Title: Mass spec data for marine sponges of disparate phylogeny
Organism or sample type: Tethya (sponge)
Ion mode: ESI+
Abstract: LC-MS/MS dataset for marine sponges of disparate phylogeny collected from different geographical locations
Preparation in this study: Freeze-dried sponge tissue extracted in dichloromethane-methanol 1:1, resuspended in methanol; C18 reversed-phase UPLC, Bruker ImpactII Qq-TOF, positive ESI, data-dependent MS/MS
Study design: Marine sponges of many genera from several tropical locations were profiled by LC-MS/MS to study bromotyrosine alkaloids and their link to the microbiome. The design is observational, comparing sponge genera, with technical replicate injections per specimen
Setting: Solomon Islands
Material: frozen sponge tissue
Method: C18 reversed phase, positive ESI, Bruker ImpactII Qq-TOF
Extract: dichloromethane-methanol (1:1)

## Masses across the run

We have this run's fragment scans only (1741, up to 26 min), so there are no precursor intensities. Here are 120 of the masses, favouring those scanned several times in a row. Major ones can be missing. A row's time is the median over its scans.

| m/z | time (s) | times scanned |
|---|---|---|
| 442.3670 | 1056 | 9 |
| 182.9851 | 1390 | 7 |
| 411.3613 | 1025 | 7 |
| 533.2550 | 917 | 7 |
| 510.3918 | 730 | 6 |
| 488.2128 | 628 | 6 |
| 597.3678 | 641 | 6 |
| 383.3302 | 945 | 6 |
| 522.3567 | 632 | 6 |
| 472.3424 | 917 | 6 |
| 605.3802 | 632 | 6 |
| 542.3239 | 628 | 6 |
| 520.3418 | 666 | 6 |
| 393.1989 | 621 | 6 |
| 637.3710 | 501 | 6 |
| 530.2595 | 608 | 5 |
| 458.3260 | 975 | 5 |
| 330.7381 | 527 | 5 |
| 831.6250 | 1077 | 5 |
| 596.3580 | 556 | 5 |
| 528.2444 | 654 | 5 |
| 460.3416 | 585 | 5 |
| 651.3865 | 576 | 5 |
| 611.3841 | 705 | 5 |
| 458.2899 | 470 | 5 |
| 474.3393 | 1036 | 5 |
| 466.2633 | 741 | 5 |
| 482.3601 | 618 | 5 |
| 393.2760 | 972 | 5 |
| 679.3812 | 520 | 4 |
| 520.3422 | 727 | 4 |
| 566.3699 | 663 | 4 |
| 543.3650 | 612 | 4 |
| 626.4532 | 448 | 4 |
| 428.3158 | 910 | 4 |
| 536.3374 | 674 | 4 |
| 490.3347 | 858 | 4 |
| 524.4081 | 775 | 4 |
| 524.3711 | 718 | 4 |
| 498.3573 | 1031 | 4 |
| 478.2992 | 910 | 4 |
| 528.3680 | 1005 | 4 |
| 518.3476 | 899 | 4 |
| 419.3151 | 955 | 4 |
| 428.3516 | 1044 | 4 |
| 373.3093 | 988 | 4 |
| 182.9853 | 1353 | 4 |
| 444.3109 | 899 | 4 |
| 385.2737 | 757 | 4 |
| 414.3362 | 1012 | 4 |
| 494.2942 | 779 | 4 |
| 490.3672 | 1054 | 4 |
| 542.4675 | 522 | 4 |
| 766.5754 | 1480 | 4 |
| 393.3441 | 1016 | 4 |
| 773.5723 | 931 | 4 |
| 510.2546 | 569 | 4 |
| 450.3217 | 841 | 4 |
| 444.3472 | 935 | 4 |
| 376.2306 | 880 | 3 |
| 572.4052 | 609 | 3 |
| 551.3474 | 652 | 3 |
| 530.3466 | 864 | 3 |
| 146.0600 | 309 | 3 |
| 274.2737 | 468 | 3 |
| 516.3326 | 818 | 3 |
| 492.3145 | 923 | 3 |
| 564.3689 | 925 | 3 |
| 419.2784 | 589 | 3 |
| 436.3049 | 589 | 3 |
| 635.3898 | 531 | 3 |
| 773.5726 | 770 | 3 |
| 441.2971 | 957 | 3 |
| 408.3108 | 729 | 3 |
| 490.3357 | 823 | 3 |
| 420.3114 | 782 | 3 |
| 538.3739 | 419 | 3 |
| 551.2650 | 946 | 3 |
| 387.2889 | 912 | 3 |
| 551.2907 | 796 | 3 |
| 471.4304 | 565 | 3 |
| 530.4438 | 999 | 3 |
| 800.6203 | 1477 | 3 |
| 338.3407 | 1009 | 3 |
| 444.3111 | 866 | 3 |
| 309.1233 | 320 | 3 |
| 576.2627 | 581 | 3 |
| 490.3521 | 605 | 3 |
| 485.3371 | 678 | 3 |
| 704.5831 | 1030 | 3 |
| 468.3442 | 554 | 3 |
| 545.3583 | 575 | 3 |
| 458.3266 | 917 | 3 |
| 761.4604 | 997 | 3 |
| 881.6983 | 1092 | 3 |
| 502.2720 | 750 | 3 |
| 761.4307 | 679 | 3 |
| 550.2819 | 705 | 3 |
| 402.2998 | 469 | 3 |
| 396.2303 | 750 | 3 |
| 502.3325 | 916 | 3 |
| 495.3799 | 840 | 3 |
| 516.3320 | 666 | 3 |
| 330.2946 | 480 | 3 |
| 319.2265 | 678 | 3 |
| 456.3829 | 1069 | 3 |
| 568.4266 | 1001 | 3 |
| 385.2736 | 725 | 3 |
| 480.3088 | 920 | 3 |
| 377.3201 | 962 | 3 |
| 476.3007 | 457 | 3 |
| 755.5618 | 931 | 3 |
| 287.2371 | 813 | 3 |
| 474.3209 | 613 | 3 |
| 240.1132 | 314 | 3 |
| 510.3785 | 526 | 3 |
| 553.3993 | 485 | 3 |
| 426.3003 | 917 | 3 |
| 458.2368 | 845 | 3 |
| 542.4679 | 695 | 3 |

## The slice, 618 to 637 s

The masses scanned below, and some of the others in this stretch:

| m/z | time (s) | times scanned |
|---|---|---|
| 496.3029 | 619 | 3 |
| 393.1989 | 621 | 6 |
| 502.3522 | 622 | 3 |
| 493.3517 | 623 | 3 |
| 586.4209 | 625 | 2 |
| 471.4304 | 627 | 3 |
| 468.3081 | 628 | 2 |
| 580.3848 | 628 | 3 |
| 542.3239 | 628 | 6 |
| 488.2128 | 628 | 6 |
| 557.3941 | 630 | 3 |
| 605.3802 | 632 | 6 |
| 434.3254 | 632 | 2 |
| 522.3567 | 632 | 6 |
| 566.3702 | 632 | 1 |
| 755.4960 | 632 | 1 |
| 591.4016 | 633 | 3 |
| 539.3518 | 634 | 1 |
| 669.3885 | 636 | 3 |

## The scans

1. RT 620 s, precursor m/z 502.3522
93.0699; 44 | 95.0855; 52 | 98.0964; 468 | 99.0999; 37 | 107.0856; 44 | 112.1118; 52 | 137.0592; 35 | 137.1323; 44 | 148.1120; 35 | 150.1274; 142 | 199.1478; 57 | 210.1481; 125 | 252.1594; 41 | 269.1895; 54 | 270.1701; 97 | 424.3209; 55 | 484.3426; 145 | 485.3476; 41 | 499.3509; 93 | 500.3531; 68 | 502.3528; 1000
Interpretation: The ion is C30H48NO5+.

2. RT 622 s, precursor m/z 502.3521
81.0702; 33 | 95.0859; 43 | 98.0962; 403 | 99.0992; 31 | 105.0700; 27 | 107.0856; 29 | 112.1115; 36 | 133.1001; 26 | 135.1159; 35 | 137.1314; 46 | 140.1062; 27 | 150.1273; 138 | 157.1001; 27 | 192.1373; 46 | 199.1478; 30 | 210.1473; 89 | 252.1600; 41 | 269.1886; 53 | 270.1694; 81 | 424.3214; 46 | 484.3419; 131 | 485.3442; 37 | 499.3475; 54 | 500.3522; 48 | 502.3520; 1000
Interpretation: The ion is C30H48NO5+.

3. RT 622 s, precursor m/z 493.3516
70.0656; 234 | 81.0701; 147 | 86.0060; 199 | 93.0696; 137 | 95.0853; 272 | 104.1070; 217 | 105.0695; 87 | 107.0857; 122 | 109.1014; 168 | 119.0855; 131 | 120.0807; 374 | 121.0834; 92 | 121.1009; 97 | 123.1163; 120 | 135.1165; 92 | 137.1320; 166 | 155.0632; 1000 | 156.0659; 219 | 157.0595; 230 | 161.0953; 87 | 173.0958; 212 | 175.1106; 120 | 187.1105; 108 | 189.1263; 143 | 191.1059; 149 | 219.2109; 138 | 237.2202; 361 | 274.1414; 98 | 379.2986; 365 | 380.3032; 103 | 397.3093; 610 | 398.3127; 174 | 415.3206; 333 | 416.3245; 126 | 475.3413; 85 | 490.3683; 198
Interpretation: Low-mass fragments fit 120.0807 C8H10N+, 109.1014 C8H13+, 104.1070 C5H14NO+, 95.0853 C7H11+, 70.0656 C4H8N+. Commonly read as 120.0807 (phenylalanine immonium), 104.1070 (choline), 70.0656 (proline immonium), though other structures fit.

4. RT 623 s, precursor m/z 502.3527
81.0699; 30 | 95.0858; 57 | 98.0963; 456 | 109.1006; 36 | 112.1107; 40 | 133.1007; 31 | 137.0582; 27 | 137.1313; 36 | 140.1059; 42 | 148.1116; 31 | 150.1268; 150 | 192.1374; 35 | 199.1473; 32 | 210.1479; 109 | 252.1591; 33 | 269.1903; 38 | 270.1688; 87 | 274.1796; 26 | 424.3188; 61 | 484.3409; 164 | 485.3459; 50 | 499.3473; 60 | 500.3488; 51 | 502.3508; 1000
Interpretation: The ion is C30H48NO5+.

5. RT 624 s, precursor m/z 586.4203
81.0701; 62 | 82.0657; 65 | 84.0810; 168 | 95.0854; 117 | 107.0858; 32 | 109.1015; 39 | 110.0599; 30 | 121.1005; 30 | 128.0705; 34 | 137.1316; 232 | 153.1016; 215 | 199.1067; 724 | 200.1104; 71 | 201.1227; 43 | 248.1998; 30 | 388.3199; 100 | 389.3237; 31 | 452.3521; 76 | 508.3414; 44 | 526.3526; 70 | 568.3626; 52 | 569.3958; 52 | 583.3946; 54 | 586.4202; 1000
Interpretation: Tentative composition C34H56N3O5+.

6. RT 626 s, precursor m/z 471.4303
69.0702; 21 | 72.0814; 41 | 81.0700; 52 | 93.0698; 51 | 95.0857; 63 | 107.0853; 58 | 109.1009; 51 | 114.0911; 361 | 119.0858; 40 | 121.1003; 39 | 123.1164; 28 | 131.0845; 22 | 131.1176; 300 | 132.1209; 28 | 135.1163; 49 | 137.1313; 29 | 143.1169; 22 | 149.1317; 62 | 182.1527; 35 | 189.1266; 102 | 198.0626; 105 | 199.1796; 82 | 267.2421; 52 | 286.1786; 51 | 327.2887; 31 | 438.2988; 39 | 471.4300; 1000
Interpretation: Ion C31H55N2O+, likely [M+H]+ of C31H54N2O; structure open. Likely class: Prenol lipids.
Candidates for C31H54N2O [M+H]+, with the chance of each: CC(=O)NCCCCN(CC=C(C)C)CC=C(C)CCC=C(C)CCC=C(C)CCC=C(C)C (in silico) (0.10); none of these (0.90)

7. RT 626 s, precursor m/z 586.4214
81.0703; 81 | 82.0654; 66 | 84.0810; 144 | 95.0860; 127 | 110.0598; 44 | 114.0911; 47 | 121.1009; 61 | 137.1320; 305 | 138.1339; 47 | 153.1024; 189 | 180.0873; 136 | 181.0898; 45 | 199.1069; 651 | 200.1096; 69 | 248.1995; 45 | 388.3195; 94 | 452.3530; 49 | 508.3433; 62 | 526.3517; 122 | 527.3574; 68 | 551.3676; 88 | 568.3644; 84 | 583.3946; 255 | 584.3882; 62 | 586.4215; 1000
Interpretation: Tentative composition C34H56N3O5+.

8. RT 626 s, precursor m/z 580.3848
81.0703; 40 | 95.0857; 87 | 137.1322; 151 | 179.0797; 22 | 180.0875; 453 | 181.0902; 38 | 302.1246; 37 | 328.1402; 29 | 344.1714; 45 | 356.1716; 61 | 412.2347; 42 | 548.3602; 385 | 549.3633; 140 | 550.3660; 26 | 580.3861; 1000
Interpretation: Formula candidates: C32H54NO8+ 0.33. Mass differences fit CH4O to 548.3602. Low-mass fragments fit 95.0857 C7H11+, 81.0703 C6H9+.

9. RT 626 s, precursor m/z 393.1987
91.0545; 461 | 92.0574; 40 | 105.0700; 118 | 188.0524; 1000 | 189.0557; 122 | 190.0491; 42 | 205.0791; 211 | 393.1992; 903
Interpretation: Tentative composition C24H29N2OS+.

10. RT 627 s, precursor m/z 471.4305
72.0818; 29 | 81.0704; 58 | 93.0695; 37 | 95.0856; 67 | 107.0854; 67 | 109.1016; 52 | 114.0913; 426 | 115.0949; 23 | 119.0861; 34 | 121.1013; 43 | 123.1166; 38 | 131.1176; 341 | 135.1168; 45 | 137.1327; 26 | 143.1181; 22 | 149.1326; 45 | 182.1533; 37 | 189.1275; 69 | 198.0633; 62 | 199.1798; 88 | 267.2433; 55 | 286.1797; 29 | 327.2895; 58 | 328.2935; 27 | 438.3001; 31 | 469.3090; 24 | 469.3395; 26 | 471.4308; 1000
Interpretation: Ion C31H55N2O+, likely [M+H]+ of C31H54N2O; structure open. Likely class: Prenol lipids.
Candidates for C31H54N2O [M+H]+, with the chance of each: CC(=O)NCCCCN(CC=C(C)C)CC=C(C)CCC=C(C)CCC=C(C)CCC=C(C)C (in silico) (0.10); none of these (0.90)

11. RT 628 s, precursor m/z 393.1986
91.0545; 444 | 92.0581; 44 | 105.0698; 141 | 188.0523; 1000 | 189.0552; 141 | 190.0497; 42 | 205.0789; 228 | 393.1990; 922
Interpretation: Tentative composition C24H29N2OS+.

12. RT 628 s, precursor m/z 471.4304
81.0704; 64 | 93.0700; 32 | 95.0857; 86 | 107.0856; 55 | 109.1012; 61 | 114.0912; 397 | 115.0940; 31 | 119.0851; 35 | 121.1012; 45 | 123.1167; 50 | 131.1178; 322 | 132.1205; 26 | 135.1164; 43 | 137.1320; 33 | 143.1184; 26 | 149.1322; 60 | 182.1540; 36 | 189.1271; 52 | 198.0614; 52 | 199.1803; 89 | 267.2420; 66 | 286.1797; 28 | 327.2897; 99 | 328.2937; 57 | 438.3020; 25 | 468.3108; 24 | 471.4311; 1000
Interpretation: Ion C31H55N2O+, likely [M+H]+ of C31H54N2O; structure open. Likely class: Prenol lipids.
Candidates for C31H54N2O [M+H]+, with the chance of each: CC(=O)NCCCCN(CC=C(C)C)CC=C(C)CCC=C(C)CCC=C(C)CCC=C(C)C (in silico) (0.10); none of these (0.90)

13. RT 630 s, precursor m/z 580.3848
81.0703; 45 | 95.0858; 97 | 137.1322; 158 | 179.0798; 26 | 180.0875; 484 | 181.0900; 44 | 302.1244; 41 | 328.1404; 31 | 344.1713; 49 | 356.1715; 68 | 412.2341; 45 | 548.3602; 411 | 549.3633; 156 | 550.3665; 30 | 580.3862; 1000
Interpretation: Formula candidates: C32H54NO8+ 0.33. Mass differences fit CH4O to 548.3602. Low-mass fragments fit 95.0858 C7H11+, 81.0703 C6H9+.

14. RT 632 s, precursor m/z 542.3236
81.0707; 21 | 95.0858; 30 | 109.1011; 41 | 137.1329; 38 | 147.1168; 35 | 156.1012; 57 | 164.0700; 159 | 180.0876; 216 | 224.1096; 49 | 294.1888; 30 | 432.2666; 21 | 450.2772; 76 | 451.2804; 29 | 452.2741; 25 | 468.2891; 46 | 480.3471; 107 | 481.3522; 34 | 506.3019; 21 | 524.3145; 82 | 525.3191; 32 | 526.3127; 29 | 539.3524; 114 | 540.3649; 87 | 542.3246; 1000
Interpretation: Mass differences fit H2O to 524.3145. Low-mass fragments fit 147.1168 C11H15+, 109.1011 C8H13+, 95.0858 C7H11+, 81.0707 C6H9+.

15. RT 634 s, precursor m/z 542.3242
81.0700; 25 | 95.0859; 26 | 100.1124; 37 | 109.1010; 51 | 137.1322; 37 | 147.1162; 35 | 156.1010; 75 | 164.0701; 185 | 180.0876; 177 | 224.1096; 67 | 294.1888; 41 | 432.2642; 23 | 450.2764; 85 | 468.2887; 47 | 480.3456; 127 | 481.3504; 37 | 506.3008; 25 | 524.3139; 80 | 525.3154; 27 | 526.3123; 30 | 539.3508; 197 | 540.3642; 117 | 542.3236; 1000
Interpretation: Mass differences fit H2O to 524.3139, 2 H2O to 506.3008. Low-mass fragments fit 109.1010 C8H13+, 100.1124 C6H14N+, 95.0859 C7H11+, 81.0700 C6H9+.

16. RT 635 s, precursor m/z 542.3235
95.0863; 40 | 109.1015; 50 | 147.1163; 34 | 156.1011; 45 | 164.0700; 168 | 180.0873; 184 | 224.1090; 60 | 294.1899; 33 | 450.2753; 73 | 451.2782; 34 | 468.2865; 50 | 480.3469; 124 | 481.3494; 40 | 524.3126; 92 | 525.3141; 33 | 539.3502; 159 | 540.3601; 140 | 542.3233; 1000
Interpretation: Mass differences fit H2O to 524.3126. Low-mass fragments fit 147.1163 C11H15+, 109.1015 C8H13+, 95.0863 C7H11+.

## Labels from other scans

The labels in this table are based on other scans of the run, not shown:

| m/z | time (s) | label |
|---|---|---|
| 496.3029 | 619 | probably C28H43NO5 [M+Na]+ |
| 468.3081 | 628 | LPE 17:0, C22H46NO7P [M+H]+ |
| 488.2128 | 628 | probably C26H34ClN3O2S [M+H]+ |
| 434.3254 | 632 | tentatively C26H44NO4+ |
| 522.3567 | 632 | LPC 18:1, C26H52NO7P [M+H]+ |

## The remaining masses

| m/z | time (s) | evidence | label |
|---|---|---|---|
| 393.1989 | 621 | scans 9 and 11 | tentatively C24H29N2OS+ |
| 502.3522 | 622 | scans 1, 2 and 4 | C30H48NO5+ |
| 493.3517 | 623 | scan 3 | not assigned |
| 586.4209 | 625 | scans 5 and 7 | tentatively C34H56N3O5+ |
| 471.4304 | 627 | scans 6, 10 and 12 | probably C31H54N2O [M+H]+ |
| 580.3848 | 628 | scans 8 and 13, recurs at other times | not assigned (perhaps background, or a peak's tail) |
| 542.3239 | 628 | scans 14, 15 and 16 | not assigned |
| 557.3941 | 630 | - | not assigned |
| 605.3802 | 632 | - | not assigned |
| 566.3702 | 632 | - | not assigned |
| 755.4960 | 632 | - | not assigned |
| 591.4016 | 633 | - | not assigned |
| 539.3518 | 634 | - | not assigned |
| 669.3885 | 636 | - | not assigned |